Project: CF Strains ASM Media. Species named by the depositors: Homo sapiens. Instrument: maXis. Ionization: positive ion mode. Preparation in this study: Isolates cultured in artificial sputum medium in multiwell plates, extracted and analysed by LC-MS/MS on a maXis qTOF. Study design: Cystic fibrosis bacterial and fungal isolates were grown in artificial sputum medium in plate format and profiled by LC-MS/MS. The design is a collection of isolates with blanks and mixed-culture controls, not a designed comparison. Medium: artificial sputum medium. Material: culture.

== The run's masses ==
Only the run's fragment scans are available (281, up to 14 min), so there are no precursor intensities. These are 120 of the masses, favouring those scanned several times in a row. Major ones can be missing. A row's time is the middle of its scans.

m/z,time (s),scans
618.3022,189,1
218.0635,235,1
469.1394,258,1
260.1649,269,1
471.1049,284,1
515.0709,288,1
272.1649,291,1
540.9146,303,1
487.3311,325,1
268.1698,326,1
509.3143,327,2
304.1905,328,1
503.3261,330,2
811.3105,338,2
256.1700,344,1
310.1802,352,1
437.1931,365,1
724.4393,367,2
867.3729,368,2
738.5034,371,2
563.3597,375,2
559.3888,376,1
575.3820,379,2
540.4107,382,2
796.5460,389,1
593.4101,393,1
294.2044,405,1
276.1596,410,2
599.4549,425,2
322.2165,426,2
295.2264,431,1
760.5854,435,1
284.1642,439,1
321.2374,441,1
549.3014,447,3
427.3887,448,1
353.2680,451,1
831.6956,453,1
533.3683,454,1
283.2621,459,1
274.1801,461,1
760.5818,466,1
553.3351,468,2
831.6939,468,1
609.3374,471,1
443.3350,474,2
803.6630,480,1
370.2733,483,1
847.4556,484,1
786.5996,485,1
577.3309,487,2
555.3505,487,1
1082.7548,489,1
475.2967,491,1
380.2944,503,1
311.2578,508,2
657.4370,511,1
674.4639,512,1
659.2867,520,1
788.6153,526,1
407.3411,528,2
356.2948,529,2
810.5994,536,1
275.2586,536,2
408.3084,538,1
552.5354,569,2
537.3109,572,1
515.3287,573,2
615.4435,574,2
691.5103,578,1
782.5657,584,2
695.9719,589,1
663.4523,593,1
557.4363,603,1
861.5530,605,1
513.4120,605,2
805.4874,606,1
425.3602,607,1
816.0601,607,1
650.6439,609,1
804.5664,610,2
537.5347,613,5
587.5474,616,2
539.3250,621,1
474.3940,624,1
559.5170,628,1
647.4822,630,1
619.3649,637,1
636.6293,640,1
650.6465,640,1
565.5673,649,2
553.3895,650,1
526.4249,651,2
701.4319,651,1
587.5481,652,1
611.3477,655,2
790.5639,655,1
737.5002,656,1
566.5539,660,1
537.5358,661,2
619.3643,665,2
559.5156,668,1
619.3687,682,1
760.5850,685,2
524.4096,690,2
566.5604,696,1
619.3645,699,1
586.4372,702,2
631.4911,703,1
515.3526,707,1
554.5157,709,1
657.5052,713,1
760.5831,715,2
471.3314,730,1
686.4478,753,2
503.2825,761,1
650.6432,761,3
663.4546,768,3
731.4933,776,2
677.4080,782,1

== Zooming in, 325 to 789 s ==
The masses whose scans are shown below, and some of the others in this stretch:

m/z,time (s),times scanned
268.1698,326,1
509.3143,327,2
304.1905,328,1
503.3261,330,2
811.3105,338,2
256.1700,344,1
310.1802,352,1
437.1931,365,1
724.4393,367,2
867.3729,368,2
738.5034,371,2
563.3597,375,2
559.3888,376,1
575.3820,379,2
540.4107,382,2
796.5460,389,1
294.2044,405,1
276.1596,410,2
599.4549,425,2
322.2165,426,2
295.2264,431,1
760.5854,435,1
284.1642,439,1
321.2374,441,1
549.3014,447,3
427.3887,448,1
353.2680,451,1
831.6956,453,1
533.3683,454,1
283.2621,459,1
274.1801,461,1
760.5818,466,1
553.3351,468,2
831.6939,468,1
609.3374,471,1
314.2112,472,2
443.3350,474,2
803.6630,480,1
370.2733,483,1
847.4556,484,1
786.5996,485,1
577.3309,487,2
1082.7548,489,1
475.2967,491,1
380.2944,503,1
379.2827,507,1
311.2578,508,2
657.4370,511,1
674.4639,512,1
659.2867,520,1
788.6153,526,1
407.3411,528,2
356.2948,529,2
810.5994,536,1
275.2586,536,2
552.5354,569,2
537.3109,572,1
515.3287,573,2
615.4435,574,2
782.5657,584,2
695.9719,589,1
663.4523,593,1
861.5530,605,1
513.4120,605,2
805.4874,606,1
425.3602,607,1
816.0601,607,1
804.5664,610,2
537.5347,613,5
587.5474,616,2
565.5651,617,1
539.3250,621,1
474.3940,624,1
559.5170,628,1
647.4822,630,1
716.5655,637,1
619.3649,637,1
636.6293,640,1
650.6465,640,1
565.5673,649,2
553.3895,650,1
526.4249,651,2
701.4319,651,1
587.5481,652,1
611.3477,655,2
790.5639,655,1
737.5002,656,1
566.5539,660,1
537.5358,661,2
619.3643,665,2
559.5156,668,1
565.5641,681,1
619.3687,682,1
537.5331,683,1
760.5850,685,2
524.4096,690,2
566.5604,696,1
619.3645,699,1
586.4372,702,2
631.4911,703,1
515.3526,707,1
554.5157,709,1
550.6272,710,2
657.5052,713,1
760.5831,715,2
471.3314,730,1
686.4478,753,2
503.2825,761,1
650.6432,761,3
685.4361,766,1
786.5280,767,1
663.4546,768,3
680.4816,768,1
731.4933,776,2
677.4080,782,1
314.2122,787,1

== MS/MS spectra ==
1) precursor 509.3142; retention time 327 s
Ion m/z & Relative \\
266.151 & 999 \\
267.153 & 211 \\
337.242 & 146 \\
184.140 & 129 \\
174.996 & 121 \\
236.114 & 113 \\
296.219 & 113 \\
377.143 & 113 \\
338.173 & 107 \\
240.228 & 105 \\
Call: Ion formula probably C32H42N2NaO2+. A better scan would help confirm this. Confidence 0.75.
Fragment ions:
  266.151 C16H21NNaO+

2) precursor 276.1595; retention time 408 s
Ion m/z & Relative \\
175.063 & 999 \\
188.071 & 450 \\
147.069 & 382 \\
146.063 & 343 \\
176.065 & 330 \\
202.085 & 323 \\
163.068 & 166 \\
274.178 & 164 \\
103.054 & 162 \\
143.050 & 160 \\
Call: C16H22NO3+; most likely C16H21NO3 as [M+H]+. No structure assigned. Some main peaks are unassigned, so the spectrum may be mixed.

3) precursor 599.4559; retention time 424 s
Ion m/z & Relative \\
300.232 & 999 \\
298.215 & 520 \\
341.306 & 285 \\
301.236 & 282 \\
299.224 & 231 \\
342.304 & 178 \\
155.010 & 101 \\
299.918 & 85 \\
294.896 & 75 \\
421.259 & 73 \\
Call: Ion formula probably C40H59N2O2+. A better scan would help confirm this. Confidence 0.76.
Fragment ions:
  300.232 C20H30NO+
  298.215 C20H28NO+

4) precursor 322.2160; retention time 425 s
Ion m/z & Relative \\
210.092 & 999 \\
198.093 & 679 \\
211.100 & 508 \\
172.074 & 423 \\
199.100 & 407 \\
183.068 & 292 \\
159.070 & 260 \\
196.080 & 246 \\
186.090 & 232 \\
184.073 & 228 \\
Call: C22H28NO+; most likely C22H27NO as [M+H]+. No structure assigned. Confidence 0.80.
Fragment ions:
  210.092 C14H12NO+ loss of C8H16
  198.093 C13H12NO+ loss of C9H16
  186.090 C12H12NO+ loss of C10H16

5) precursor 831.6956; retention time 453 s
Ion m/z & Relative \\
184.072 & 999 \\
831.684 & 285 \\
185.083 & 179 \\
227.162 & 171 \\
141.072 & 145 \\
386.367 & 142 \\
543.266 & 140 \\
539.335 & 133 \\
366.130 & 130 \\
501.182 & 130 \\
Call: A weak lead: SM 42:0;O4, C47H97N2O8P, [M+H-H2O]+. Confidence 0.63.
Fragment ions:
  227.162 C13H23O3+
  184.072 C5H15NO4P+

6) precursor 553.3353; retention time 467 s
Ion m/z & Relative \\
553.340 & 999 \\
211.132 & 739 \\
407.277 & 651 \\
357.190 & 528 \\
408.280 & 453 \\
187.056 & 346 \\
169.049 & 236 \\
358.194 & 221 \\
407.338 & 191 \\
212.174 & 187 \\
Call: Composition C28H50NaO9+; not identified further. A better scan would help confirm this.

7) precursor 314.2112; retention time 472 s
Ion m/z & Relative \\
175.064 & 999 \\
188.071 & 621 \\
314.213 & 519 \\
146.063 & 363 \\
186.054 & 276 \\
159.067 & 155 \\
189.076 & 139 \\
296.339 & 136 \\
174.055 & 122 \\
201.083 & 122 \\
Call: C20H28NO2+; most likely C20H27NO2 as [M+H]+. No structure assigned. Confidence 0.86. Likely class: Quinolines and derivatives.
Fragment ions:
  314.213 precursor
  188.071 C11H10NO2+ loss of C9H18
  186.054 C11H8NO2+ loss of C9H20
  174.055 C10H8NO2+ loss of C10H20
Ranked candidates for C20H27NO2 [M+H]+:
  1-hydroxy-2-[(Z)-undec-4-enyl]quinolin-4-one, CCCCCCC=CCCCc1cc(=O)c2ccccc2n1O (13%)
  1-methoxy-3-methyl-2-[(E)-non-2-enyl]quinolin-4-one, CCCCCCC=CCc1c(C)c(=O)c2ccccc2n1OC (9%)
  not listed (78%)

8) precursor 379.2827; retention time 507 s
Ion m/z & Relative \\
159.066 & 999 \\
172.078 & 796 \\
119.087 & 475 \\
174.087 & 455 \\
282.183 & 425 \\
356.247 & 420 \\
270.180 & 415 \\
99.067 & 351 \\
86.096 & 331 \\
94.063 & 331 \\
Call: Small ions: 119.087 C9H11+, 86.096 C5H12N+. No confident formula. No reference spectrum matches.

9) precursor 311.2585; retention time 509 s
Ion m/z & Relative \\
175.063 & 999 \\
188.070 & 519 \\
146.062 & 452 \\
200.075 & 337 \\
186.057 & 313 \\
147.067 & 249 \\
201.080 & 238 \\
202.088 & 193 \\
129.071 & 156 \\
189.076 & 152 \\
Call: Ion formula probably C19H35O3+. Some main peaks are unassigned, so the spectrum may be mixed.

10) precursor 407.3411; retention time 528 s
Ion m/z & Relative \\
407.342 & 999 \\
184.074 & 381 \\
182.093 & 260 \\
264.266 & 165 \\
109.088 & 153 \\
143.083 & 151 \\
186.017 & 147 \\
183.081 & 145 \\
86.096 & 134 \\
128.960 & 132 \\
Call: Small ions: 86.096 C5H12N+. No confident formula. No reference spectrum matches.

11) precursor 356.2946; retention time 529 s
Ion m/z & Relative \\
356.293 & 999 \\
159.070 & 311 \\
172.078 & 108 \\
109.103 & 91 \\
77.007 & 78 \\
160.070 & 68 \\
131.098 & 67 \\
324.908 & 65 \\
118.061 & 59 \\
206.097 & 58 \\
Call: Composition C24H38NO+; not identified further. A better scan would help confirm this.

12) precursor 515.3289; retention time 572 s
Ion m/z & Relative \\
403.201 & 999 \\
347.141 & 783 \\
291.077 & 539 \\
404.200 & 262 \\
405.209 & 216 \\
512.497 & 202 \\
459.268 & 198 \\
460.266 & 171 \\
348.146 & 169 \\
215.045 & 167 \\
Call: Ion formula probably C31H48O4P+. Confidence 0.54.
Fragment ions:
  459.268 C27H40O4P+ loss of C4H8
  403.201 C23H32O4P+ loss of C8H16
  347.141 C19H24O4P+ loss of C12H24
  291.077 C15H16O4P+
  215.045 C9H12O4P+

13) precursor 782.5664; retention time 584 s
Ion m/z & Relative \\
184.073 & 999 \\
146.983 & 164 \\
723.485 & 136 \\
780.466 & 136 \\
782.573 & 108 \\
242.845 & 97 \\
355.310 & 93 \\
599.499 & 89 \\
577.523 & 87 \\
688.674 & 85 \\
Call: C44H81NO8P+; most likely C44H80NO8P as [M+H]+. No structure assigned. Confidence 0.90. Likely class: Glycerophospholipids.
Fragment ions:
  782.573 precursor
  184.073 C5H15NO4P+

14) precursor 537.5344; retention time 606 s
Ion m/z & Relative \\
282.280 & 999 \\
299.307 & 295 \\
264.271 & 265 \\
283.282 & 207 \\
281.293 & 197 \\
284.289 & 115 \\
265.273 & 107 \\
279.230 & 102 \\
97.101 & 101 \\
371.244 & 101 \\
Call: Ion formula probably C34H69N2O2+. Confidence 0.54.
Fragment ions:
  299.307 C18H39N2O+
  282.280 C18H36NO+
  279.230 C18H31O2+
  264.271 C18H34N+
  97.101 C7H13+
Ranked candidates for C34H68N2O2 [M+H]+:
  N-[2-(hexadecanoylamino)ethyl]hexadecanamide, CCCCCCCCCCCCCCCC(=O)NCCNC(=O)CCCCCCCCCCCCCCC (29%)
  not listed (71%)

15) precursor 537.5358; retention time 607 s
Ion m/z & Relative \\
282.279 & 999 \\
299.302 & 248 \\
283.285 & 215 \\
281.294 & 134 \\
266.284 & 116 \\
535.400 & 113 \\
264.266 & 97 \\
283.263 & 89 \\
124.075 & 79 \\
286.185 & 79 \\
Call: Ion formula probably C34H69N2O2+. Confidence 0.71.
Fragment ions:
  283.263 C18H35O2+
  282.279 C18H36NO+
  281.294 C18H37N2+
  266.284 C18H36N+
  124.075 C7H10NO+
Ranked candidates for C34H68N2O2 [M+H]+:
  N-[2-(hexadecanoylamino)ethyl]hexadecanamide, CCCCCCCCCCCCCCCC(=O)NCCNC(=O)CCCCCCCCCCCCCCC (29%)
  2-hexyl-N-[2-(2-hexyldecanoylamino)ethyl]decanamide, CCCCCCCCC(CCCCCC)C(=O)NCCNC(=O)C(CCCCCC)CCCCCCCC (4%)
  not listed (67%)

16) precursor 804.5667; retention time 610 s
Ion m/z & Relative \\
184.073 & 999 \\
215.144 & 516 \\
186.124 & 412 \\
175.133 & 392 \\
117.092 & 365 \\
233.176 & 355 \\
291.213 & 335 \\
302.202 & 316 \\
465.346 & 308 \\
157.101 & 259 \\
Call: Small ions: 157.101 C12H13+, 117.092 C6H13O2+. No confident formula. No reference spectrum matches.

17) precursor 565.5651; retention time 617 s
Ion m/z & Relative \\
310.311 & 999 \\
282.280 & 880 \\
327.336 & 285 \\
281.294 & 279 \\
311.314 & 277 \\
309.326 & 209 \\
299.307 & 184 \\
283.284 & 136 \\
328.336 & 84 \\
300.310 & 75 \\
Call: Likely N-[2-(hexadecanoylamino)ethyl]octadecanamide, CCCCCCCCCCCCCCCCCC(=O)NCCNC(=O)CCCCCCCCCCCCCCC or a close isomer (C36H72N2O2, [M+H]+). Confidence 0.72.
Fragment ions:
  327.336 C20H43N2O+
  310.311 C20H40NO+
  309.326 C20H41N2+
  299.307 C18H39N2O+
  282.280 C18H36NO+
  281.294 C18H37N2+

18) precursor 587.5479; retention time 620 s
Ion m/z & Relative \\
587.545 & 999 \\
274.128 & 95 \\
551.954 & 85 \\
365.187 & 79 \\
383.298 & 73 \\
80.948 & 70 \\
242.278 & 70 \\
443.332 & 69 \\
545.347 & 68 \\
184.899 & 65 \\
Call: Appears at about the same time as scan 17, and together they fit one molecule, C36H72N2O2, as [M+H]+ there and [M+Na]+ here. That would make the ion C36H72N2NaO2+.

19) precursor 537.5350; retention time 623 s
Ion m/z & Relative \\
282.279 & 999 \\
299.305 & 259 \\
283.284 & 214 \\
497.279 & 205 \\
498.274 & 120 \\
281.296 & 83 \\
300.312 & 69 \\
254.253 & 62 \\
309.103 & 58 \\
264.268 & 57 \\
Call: C34H69N2O2+; most likely C34H68N2O2 as [M+H]+. No structure assigned. Confidence 0.78. Likely class: Fatty Acyls.
Fragment ions:
  299.305 C18H39N2O+
  282.279 C18H36NO+
  281.296 C18H37N2+
  264.268 C18H34N+
Ranked candidates for C34H68N2O2 [M+H]+:
  N-[2-(hexadecanoylamino)ethyl]hexadecanamide, CCCCCCCCCCCCCCCC(=O)NCCNC(=O)CCCCCCCCCCCCCCC (20%)
  2-hexyl-N-[2-(2-hexyldecanoylamino)ethyl]decanamide, CCCCCCCCC(CCCCCC)C(=O)NCCNC(=O)C(CCCCCC)CCCCCCCC (3%)
  not listed (77%)

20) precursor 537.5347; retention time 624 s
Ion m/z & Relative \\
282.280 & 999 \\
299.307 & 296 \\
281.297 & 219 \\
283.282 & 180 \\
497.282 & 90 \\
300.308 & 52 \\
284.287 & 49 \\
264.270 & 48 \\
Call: C34H69N2O2+; most likely C34H68N2O2 as [M+H]+. No structure assigned. A better scan would help confirm this. Confidence 0.73.
Fragment ions:
  299.307 C18H39N2O+
  282.280 C18H36NO+
  281.297 C18H37N2+
  264.270 C18H34N+
Ranked candidates for C34H68N2O2 [M+H]+:
  N-[2-(hexadecanoylamino)ethyl]hexadecanamide, CCCCCCCCCCCCCCCC(=O)NCCNC(=O)CCCCCCCCCCCCCCC (15%)
  not listed (85%)

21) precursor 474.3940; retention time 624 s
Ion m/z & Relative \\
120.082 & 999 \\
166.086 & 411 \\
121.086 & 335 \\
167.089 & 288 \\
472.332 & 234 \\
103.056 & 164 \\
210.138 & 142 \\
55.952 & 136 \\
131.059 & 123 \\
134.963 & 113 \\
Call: C30H52NO3+; most likely C30H51NO3 as [M+H]+. No structure assigned. Confidence 0.83. Likely class: Carboxylic acids and derivatives.
Fragment ions:
  166.086 C9H12NO2+
  120.082 C8H10N+
Ranked candidates for C30H51NO3 [M+H]+:
  Phe-C21:0, CCCCCCCCCCCCCCCCCCCCC(=O)NC(Cc1ccccc1)C(=O)O (in silico) (8%)
  propan-2-yl (2S)-2-(octadecanoylamino)-3-phenylpropanoate, CCCCCCCCCCCCCCCCCC(=O)NC(Cc1ccccc1)C(=O)OC(C)C (4%)
  not listed (88%)

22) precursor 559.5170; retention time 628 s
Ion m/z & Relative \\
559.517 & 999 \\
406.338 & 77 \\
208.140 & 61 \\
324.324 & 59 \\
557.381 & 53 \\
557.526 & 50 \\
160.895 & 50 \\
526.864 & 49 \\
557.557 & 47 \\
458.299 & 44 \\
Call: Ion formula probably C34H68N2NaO2+. Another ion of the same compound would help confirm this.

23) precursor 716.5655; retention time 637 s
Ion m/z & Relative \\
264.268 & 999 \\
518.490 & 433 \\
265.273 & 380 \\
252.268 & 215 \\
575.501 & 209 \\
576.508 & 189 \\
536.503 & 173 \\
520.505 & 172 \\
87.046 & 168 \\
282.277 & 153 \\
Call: C40H78NO9+; most likely C40H77NO9 as [M+H]+. No structure assigned. Confidence 0.99.
Fragment ions:
  575.501 C37H67O4+
  536.503 C34H66NO3+ loss of C6H12O6
  520.505 C34H66NO2+ loss of C6H12O7
  518.490 C34H64NO2+ loss of C6H14O7
  282.277 C18H36NO+
  264.268 C18H34N+
  252.268 C17H34N+

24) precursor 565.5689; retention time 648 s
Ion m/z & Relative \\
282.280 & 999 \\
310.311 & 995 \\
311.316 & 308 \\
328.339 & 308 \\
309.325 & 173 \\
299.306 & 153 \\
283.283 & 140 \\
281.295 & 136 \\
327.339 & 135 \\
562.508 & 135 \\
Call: Tentatively N-[2-(hexadecanoylamino)ethyl]octadecanamide, CCCCCCCCCCCCCCCCCC(=O)NCCNC(=O)CCCCCCCCCCCCCCC or a related isomer (C36H72N2O2, [M+H]+). A better scan would help confirm this. Confidence 0.68.
Fragment ions:
  327.339 C20H43N2O+
  310.311 C20H40NO+
  309.325 C20H41N2+
  299.306 C18H39N2O+
  282.280 C18H36NO+
  281.295 C18H37N2+

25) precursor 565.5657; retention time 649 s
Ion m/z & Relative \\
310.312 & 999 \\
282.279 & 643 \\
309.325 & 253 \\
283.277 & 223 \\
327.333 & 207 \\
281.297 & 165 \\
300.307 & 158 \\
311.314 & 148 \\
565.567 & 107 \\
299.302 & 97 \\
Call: Tentatively N-[2-(hexadecanoylamino)ethyl]octadecanamide, CCCCCCCCCCCCCCCCCC(=O)NCCNC(=O)CCCCCCCCCCCCCCC or a related isomer (C36H72N2O2, [M+H]+). A better scan would help confirm this. Confidence 0.69.
Fragment ions:
  565.567 precursor
  310.312 C20H40NO+
  309.325 C20H41N2+
  282.279 C18H36NO+
  281.297 C18H37N2+

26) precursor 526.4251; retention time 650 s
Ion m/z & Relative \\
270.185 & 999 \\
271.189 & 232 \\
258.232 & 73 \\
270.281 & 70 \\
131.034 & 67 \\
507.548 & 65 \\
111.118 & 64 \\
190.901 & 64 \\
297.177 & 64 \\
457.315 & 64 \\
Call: Ion formula probably C34H56NO3+. Confidence 0.85.
Fragment ions:
  270.281 C17H36NO+
  270.185 C18H24NO+
  111.118 C8H15+

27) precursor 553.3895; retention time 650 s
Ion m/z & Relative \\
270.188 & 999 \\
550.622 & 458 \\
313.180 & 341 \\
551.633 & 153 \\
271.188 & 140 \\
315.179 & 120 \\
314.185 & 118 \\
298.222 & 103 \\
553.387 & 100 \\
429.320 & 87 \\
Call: Ion formula probably C30H58NaO5S+. A better scan would help confirm this. Some main peaks are unassigned, so the spectrum may be mixed.

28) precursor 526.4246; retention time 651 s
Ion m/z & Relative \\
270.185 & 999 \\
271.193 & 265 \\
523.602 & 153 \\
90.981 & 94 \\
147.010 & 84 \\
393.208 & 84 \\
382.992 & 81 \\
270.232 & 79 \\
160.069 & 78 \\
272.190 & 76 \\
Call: Ion formula probably C34H56NO3+. Confidence 0.55.
Fragment ions:
  270.185 C18H24NO+

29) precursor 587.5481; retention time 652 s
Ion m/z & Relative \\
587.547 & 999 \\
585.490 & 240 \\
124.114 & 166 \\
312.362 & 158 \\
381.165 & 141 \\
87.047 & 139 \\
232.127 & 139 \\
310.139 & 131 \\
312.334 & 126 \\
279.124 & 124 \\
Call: Appears at about the same time as scan 24, and together they fit one molecule, C36H72N2O2, as [M+H]+ there and [M+Na]+ here. That would make the ion C36H72N2NaO2+.

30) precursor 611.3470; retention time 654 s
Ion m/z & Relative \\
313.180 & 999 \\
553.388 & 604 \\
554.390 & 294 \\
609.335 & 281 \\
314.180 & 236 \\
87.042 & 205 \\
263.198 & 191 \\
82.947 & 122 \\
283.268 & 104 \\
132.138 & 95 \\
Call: Small ions: 132.138 C7H18NO+. No confident formula. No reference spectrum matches.

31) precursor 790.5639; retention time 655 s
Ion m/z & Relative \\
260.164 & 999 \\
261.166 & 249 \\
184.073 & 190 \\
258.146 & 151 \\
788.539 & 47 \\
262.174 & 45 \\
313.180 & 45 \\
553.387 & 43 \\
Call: Ion formula probably C42H81NO10P+. A better scan would help confirm this. Confidence 0.79.
Fragment ions:
  553.387 C28H58O8P+
  260.164 C16H22NO2+
  258.146 C9H25NO5P+
  184.073 C5H15NO4P+

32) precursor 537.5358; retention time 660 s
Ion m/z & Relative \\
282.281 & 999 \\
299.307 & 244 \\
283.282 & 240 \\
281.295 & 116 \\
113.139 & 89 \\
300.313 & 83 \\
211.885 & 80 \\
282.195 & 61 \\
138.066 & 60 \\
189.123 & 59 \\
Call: C34H69N2O2+; most likely C34H68N2O2 as [M+H]+. No structure assigned. Confidence 0.75. Likely class: Fatty Acyls.
Fragment ions:
  299.307 C18H39N2O+
  282.281 C18H36NO+
  281.295 C18H37N2+
Ranked candidates for C34H68N2O2 [M+H]+:
  N-[2-(hexadecanoylamino)ethyl]hexadecanamide, CCCCCCCCCCCCCCCC(=O)NCCNC(=O)CCCCCCCCCCCCCCC (29%)
  2-hexyl-N-[2-(2-hexyldecanoylamino)ethyl]decanamide, CCCCCCCCC(CCCCCC)C(=O)NCCNC(=O)C(CCCCCC)CCCCCCCC (4%)
  not listed (67%)

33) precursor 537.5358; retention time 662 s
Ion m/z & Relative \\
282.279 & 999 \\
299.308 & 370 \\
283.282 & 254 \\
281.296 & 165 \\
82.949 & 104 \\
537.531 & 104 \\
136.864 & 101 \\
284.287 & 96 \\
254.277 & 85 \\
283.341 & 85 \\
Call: Ion formula probably C34H69N2O2+. Confidence 0.57.
Fragment ions:
  537.531 precursor
  282.279 C18H36NO+
  281.296 C18H37N2+
Ranked candidates for C34H68N2O2 [M+H]+:
  N-[2-(hexadecanoylamino)ethyl]hexadecanamide, CCCCCCCCCCCCCCCC(=O)NCCNC(=O)CCCCCCCCCCCCCCC (26%)
  2-hexyl-N-[2-(2-hexyldecanoylamino)ethyl]decanamide, CCCCCCCCC(CCCCCC)C(=O)NCCNC(=O)C(CCCCCC)CCCCCCCC (4%)
  not listed (70%)

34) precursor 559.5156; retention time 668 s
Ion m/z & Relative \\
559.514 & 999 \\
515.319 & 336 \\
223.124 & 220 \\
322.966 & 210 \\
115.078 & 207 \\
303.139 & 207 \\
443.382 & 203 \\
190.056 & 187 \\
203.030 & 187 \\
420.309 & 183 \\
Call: Ion formula probably C34H68N2NaO2+. Another ion of the same compound would help confirm this.

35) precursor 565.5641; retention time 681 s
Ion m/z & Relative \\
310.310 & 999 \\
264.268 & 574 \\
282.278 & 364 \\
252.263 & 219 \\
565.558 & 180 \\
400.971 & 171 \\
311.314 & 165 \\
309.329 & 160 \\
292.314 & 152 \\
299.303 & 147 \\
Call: Tentatively N-[2-(hexadecanoylamino)ethyl]octadecanamide, CCCCCCCCCCCCCCCCCC(=O)NCCNC(=O)CCCCCCCCCCCCCCC or a related isomer (C36H72N2O2, [M+H]+). A better scan would help confirm this. Confidence 0.60.
Fragment ions:
  310.310 C20H40NO+
  309.329 C20H41N2+
  282.278 C18H36NO+
  264.268 C18H34N+

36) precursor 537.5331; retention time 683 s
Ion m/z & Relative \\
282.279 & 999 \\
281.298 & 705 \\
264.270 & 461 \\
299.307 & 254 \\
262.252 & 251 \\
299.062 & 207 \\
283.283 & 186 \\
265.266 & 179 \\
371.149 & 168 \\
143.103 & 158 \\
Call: Ion formula probably C34H69N2O2+. A better scan would help confirm this. Some main peaks are unassigned, so the spectrum may be mixed.

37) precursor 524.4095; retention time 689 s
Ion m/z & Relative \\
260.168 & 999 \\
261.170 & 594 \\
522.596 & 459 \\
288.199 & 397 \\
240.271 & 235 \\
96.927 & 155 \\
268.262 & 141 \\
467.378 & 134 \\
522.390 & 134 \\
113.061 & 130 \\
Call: Ion formula probably C34H54NO3+. A better scan would help confirm this. Some main peaks are unassigned, so the spectrum may be mixed.

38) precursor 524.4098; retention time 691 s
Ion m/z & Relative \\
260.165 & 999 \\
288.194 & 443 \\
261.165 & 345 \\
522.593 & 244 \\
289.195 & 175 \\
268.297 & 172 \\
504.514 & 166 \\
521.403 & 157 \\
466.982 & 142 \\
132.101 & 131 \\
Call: Ion formula probably C34H54NO3+. Confidence 0.57.
Fragment ions:
  288.194 C18H26NO2+
  261.165 C20H21+
  260.165 C16H22NO2+
  132.101 C6H14NO2+

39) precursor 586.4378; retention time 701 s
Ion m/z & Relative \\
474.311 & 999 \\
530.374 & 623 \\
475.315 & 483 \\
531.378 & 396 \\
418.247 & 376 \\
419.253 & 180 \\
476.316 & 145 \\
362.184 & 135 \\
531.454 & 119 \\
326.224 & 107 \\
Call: Ion formula probably C38H56N3O2+. Confidence 0.56.
Fragment ions:
  530.374 C34H48N3O2+ loss of C4H8
  474.311 C30H40N3O2+ loss of C8H16
  418.247 C26H32N3O2+ loss of C12H24
  362.184 C22H24N3O2+
  326.224 C20H28N3O+

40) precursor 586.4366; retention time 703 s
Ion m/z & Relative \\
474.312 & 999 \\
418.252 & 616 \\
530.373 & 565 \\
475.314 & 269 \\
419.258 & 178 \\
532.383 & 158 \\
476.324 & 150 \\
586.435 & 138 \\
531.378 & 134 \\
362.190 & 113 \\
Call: Ion formula probably C38H56N3O2+. Confidence 0.54.
Fragment ions:
  586.435 precursor
  530.373 C34H48N3O2+ loss of C4H8
  476.324 C30H42N3O2+ loss of C8H14
  474.312 C30H40N3O2+ loss of C8H16
  418.252 C26H32N3O2+ loss of C12H24

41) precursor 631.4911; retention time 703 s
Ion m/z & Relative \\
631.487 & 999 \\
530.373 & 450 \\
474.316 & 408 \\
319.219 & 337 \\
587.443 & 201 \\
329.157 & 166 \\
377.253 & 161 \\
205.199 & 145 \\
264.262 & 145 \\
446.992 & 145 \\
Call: Ion formula probably C37H68NaO6+. A better scan would help confirm this. Some main peaks are unassigned, so the spectrum may be mixed.

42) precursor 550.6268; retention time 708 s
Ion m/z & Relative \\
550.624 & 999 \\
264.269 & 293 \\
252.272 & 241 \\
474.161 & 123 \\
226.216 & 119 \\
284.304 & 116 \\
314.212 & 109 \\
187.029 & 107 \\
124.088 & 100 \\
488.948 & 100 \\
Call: Ion formula probably C38H80N+.

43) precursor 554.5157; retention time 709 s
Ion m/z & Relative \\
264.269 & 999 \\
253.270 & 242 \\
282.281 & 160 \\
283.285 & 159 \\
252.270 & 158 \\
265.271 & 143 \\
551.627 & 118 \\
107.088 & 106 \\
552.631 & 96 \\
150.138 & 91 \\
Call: Probably Cer 34:1;O3, C34H67NO4, as [M+H]+. Confidence 0.74.
Fragment ions:
  282.281 C18H36NO+
  264.269 C18H34N+
  252.270 C17H34N+

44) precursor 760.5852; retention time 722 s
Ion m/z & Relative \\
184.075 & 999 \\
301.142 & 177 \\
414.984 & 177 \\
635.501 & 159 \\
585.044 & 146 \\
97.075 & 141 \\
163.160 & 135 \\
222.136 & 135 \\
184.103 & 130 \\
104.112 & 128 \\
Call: Probably PC 34:1, C42H82NO8P, as [M+H]+.

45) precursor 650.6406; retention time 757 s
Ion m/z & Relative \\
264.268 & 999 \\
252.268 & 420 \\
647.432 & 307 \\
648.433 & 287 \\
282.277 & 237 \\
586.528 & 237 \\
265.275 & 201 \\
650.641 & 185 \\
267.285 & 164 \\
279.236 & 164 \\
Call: A weak lead: Cer 42:1;O2, C42H83NO3, [M+H]+.

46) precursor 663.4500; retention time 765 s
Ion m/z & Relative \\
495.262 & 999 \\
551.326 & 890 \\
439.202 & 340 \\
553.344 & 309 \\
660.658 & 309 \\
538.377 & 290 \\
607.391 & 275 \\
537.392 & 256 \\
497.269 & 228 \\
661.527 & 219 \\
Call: C42H64O4P+; most likely C42H63O4P as [M+H]+. No structure assigned. A better scan would help confirm this. Confidence 0.72.
Fragment ions:
  607.391 C38H56O4P+ loss of C4H8
  553.344 C34H50O4P+ loss of C8H14
  551.326 C34H48O4P+ loss of C8H16
  495.262 C30H40O4P+ loss of C12H24
  439.202 C26H32O4P+
Ranked candidates for C42H63O4P [M+H]+:
  Tris(2,4-di-tert-butylphenyl)phosphate, CC(C)(C)c1ccc(OP(=O)(Oc2ccc(C(C)(C)C)cc2C(C)(C)C)Oc2ccc(C(C)(C)C)cc2C(C)(C)C)c(C(C)(C)C)c1 (35%)
  tris(2,6-ditert-butylphenyl) phosphate, CC(C)(C)c1cccc(C(C)(C)C)c1OP(=O)(Oc1c(C(C)(C)C)cccc1C(C)(C)C)Oc1c(C(C)(C)C)cccc1C(C)(C)C (6%)
  tris(2,5-ditert-butylphenyl) phosphate, CC(C)(C)c1ccc(C(C)(C)C)c(OP(=O)(Oc2cc(C(C)(C)C)ccc2C(C)(C)C)Oc2cc(C(C)(C)C)ccc2C(C)(C)C)c1 (3%)
  not listed (56%)

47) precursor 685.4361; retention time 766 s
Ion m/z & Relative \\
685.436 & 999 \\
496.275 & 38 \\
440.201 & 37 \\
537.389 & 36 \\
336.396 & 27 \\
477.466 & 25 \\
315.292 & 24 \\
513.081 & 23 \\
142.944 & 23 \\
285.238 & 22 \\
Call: Appears at about the same time as scan 46, and the two masses fit one molecule, C42H63O4P, as [M+H]+ there and [M+Na]+ here. So this ion is probably C42H63NaO4P+.

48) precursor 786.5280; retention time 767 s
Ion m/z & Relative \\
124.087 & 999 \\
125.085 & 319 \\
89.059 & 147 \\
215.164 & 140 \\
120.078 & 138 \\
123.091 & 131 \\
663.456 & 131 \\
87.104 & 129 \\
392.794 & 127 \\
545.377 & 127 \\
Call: Small ions: 89.059 C4H9O2+. No confident formula. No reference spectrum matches.

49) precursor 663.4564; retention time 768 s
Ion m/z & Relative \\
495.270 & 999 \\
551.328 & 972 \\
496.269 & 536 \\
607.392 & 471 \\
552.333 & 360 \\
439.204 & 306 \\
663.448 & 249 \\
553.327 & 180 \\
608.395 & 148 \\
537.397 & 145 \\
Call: [M+H]+ of C42H63O4P, probably Tris(2,4-di-tert-butylphenyl)phosphate, CC(C)(C)c1ccc(OP(=O)(Oc2ccc(C(C)(C)C)cc2C(C)(C)C)Oc2ccc(C(C)(C)C)cc2C(C)(C)C)c(C(C)(C)C)c1. Confidence 0.80. Likely class: Organic phosphoric acids and derivatives.
Fragment ions:
  663.448 precursor
  607.392 C38H56O4P+ loss of C4H8
  551.328 C34H48O4P+ loss of C8H16
  495.270 C30H40O4P+ loss of C12H24
  439.204 C26H32O4P+
Ranked candidates for C42H63O4P [M+H]+:
  Tris(2,4-di-tert-butylphenyl)phosphate, CC(C)(C)c1ccc(OP(=O)(Oc2ccc(C(C)(C)C)cc2C(C)(C)C)Oc2ccc(C(C)(C)C)cc2C(C)(C)C)c(C(C)(C)C)c1 (80%)
  not listed (20%)

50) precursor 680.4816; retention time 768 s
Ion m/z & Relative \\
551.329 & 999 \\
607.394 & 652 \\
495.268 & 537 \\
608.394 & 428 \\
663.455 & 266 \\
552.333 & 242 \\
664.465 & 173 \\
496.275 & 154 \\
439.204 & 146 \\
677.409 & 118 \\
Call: Elutes with scan 49, and together they fit one molecule, C42H63O4P, as [M+H]+ there and [M+NH4]+ here. [M+NH4]+ of C42H63O4P, probably Tris(2,4-di-tert-butylphenyl)phosphate, CC(C)(C)c1ccc(OP(=O)(Oc2ccc(C(C)(C)C)cc2C(C)(C)C)Oc2ccc(C(C)(C)C)cc2C(C)(C)C)c(C(C)(C)C)c1. Confidence 0.78. Likely class: Organic phosphoric acids and derivatives.
Fragment ions:
  663.455 C42H64O4P+ loss of NH3
  607.394 C38H56O4P+ loss of C4H11N
  551.329 C34H48O4P+ loss of C8H19N
  495.268 C30H40O4P+ loss of C12H27N
  439.204 C26H32O4P+
Ranked candidates for C42H63O4P [M+NH4]+:
  Tris(2,4-di-tert-butylphenyl)phosphate, CC(C)(C)c1ccc(OP(=O)(Oc2ccc(C(C)(C)C)cc2C(C)(C)C)Oc2ccc(C(C)(C)C)cc2C(C)(C)C)c(C(C)(C)C)c1 (78%)
  not listed (22%)

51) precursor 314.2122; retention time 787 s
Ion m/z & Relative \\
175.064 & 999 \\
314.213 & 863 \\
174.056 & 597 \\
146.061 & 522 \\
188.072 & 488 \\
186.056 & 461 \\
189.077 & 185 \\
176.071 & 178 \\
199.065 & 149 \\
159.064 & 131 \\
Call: C20H28NO2+; most likely C20H27NO2 as [M+H]+. No structure assigned. Confidence 0.76.
Fragment ions:
  314.213 precursor
  186.056 C11H8NO2+ loss of C9H20
  176.071 C10H10NO2+ loss of C10H18
  174.056 C10H8NO2+ loss of C10H20
  146.061 C9H8NO+ loss of C11H20O
Ranked candidates for C20H27NO2 [M+H]+:
  1-hydroxy-2-[(Z)-undec-4-enyl]quinolin-4-one, CCCCCCC=CCCCc1cc(=O)c2ccccc2n1O (15%)
  not listed (85%)

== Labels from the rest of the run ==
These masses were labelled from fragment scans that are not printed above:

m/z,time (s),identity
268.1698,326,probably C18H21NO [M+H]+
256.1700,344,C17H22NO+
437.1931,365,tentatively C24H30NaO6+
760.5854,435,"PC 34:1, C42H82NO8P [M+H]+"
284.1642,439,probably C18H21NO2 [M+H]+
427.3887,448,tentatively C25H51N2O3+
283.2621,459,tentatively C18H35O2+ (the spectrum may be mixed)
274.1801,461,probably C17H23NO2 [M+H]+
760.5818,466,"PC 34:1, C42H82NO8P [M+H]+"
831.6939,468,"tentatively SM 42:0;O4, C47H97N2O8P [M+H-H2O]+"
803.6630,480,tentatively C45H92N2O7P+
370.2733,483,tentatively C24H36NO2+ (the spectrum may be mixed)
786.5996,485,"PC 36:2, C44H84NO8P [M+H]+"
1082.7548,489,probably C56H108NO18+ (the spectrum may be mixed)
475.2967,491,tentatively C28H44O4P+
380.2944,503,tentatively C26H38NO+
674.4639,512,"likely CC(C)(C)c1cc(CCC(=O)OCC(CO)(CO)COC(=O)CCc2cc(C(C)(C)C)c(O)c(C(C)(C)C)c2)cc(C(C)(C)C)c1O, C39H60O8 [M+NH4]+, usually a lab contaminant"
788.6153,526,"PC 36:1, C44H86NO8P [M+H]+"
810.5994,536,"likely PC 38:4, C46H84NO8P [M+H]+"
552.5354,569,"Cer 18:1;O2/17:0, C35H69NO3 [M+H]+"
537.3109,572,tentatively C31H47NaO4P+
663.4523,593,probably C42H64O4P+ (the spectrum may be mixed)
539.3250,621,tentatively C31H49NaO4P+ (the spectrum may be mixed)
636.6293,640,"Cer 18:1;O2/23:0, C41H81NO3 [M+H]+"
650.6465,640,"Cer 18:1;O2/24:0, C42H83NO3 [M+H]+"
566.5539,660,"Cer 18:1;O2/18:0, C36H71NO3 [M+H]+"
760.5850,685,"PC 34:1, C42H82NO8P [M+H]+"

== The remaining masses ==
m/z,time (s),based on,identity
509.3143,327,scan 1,tentatively C32H42N2NaO2+
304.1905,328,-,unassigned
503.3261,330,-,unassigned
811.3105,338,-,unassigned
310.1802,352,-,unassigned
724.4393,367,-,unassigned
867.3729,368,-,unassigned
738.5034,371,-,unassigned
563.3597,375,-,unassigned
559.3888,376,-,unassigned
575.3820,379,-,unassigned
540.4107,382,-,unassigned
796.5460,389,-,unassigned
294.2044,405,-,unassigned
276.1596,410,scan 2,probably C16H21NO3 [M+H]+ (the spectrum may be mixed)
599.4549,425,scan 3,tentatively C40H59N2O2+
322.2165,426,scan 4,probably C22H27NO [M+H]+
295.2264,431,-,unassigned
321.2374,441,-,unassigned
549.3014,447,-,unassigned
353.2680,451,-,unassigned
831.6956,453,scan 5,"tentatively SM 42:0;O4, C47H97N2O8P [M+H-H2O]+"
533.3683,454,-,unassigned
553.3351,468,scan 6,probably C28H50NaO9+
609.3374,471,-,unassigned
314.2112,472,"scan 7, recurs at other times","probably C20H27NO2 [M+H]+ (perhaps background, or a peak's tail)"
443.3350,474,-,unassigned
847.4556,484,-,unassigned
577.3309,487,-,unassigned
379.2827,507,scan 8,unassigned
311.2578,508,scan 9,tentatively C19H35O3+ (the spectrum may be mixed)
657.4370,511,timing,"probably [M+H]+ of the molecule that gives 674.4639 (C39H60O8), usually a lab contaminant"
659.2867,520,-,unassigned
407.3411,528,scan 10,unassigned
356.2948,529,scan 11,probably C24H38NO+
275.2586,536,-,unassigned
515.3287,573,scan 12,tentatively C31H48O4P+
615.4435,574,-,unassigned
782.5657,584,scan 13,probably C44H80NO8P [M+H]+
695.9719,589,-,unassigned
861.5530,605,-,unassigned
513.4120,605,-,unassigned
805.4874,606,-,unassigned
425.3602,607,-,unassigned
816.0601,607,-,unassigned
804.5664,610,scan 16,unassigned
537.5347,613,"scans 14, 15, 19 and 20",probably C34H68N2O2 [M+H]+
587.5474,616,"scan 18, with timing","probably [M+Na]+ of the molecule that gives 565.5651 (likely N-[2-(hexadecanoylamino)ethyl]octadecanamide or an isomer), usually a lab contaminant"
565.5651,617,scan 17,"likely N-[2-(hexadecanoylamino)ethyl]octadecanamide or an isomer, C36H72N2O2 [M+H]+, usually a lab contaminant"
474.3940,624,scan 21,probably C30H51NO3 [M+H]+
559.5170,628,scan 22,tentatively C34H68N2NaO2+
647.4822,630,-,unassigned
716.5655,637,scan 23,probably C40H77NO9 [M+H]+
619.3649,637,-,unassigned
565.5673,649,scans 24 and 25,"tentatively N-[2-(hexadecanoylamino)ethyl]octadecanamide or an isomer, C36H72N2O2 [M+H]+, usually a lab contaminant"
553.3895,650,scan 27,tentatively C30H58NaO5S+ (the spectrum may be mixed)
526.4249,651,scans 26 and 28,tentatively C34H56NO3+
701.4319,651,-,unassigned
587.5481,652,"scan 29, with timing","probably [M+Na]+ of the molecule that gives 565.5673 (tentatively N-[2-(hexadecanoylamino)ethyl]octadecanamide or an isomer), usually a lab contaminant"
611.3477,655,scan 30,unassigned
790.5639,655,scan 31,tentatively C42H81NO10P+
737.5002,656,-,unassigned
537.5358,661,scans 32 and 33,probably C34H68N2O2 [M+H]+
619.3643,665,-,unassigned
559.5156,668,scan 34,tentatively C34H68N2NaO2+
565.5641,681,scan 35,"tentatively N-[2-(hexadecanoylamino)ethyl]octadecanamide or an isomer, C36H72N2O2 [M+H]+, usually a lab contaminant"
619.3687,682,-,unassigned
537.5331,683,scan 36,tentatively C34H69N2O2+ (the spectrum may be mixed)
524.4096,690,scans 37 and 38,tentatively C34H54NO3+ (the spectrum may be mixed)
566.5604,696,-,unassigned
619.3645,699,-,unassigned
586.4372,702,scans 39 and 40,tentatively C38H56N3O2+
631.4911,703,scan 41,tentatively C37H68NaO6+ (the spectrum may be mixed)
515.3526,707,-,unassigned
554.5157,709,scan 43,"likely Cer 34:1;O3, C34H67NO4 [M+H]+"
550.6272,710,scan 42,tentatively C38H80N+
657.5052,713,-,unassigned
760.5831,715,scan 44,"likely PC 34:1, C42H82NO8P [M+H]+"
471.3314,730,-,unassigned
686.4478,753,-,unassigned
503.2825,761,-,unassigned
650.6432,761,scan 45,"tentatively Cer 42:1;O2, C42H83NO3 [M+H]+"
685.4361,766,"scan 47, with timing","probably [M+Na]+ of the molecule that gives 663.4546 (likely Tris(2,4-di-tert-butylphenyl)phosphate), usually a lab contaminant"
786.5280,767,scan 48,unassigned
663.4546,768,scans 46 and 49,"likely Tris(2,4-di-tert-butylphenyl)phosphate, C42H63O4P [M+H]+, usually a lab contaminant"
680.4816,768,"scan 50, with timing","probably [M+NH4]+ of the molecule that gives 663.4546 (likely Tris(2,4-di-tert-butylphenyl)phosphate), usually a lab contaminant"
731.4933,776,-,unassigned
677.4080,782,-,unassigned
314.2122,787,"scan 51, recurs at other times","probably C20H27NO2 [M+H]+ (perhaps background, or a peak's tail)"

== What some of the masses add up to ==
- At 512 s, 2 masses probably come from one molecule, likely CC(C)(C)c1cc(CCC(=O)OCC(CO)(CO)COC(=O)CCc2cc(C(C)(C)C)c(O)c(C(C)(C)C)c2)cc(C(C)(C)C)c1O (C39H60O8), usually a lab contaminant: 674.4639 [M+NH4]+ and 657.4370 [M+H]+.
- At 617 s, 2 masses probably come from one molecule, likely N-[2-(hexadecanoylamino)ethyl]octadecanamide or an isomer (C36H72N2O2), usually a lab contaminant: 565.5651 [M+H]+ and 587.5474 [M+Na]+.
- At 649 s, 2 masses probably come from one molecule, tentatively N-[2-(hexadecanoylamino)ethyl]octadecanamide or an isomer (C36H72N2O2), usually a lab contaminant: 565.5673 [M+H]+ and 587.5481 [M+Na]+.
- At 768 s, 3 masses probably come from one molecule, likely Tris(2,4-di-tert-butylphenyl)phosphate (C42H63O4P), usually a lab contaminant: 663.4546 [M+H]+, 685.4361 [M+Na]+ and 680.4816 [M+NH4]+.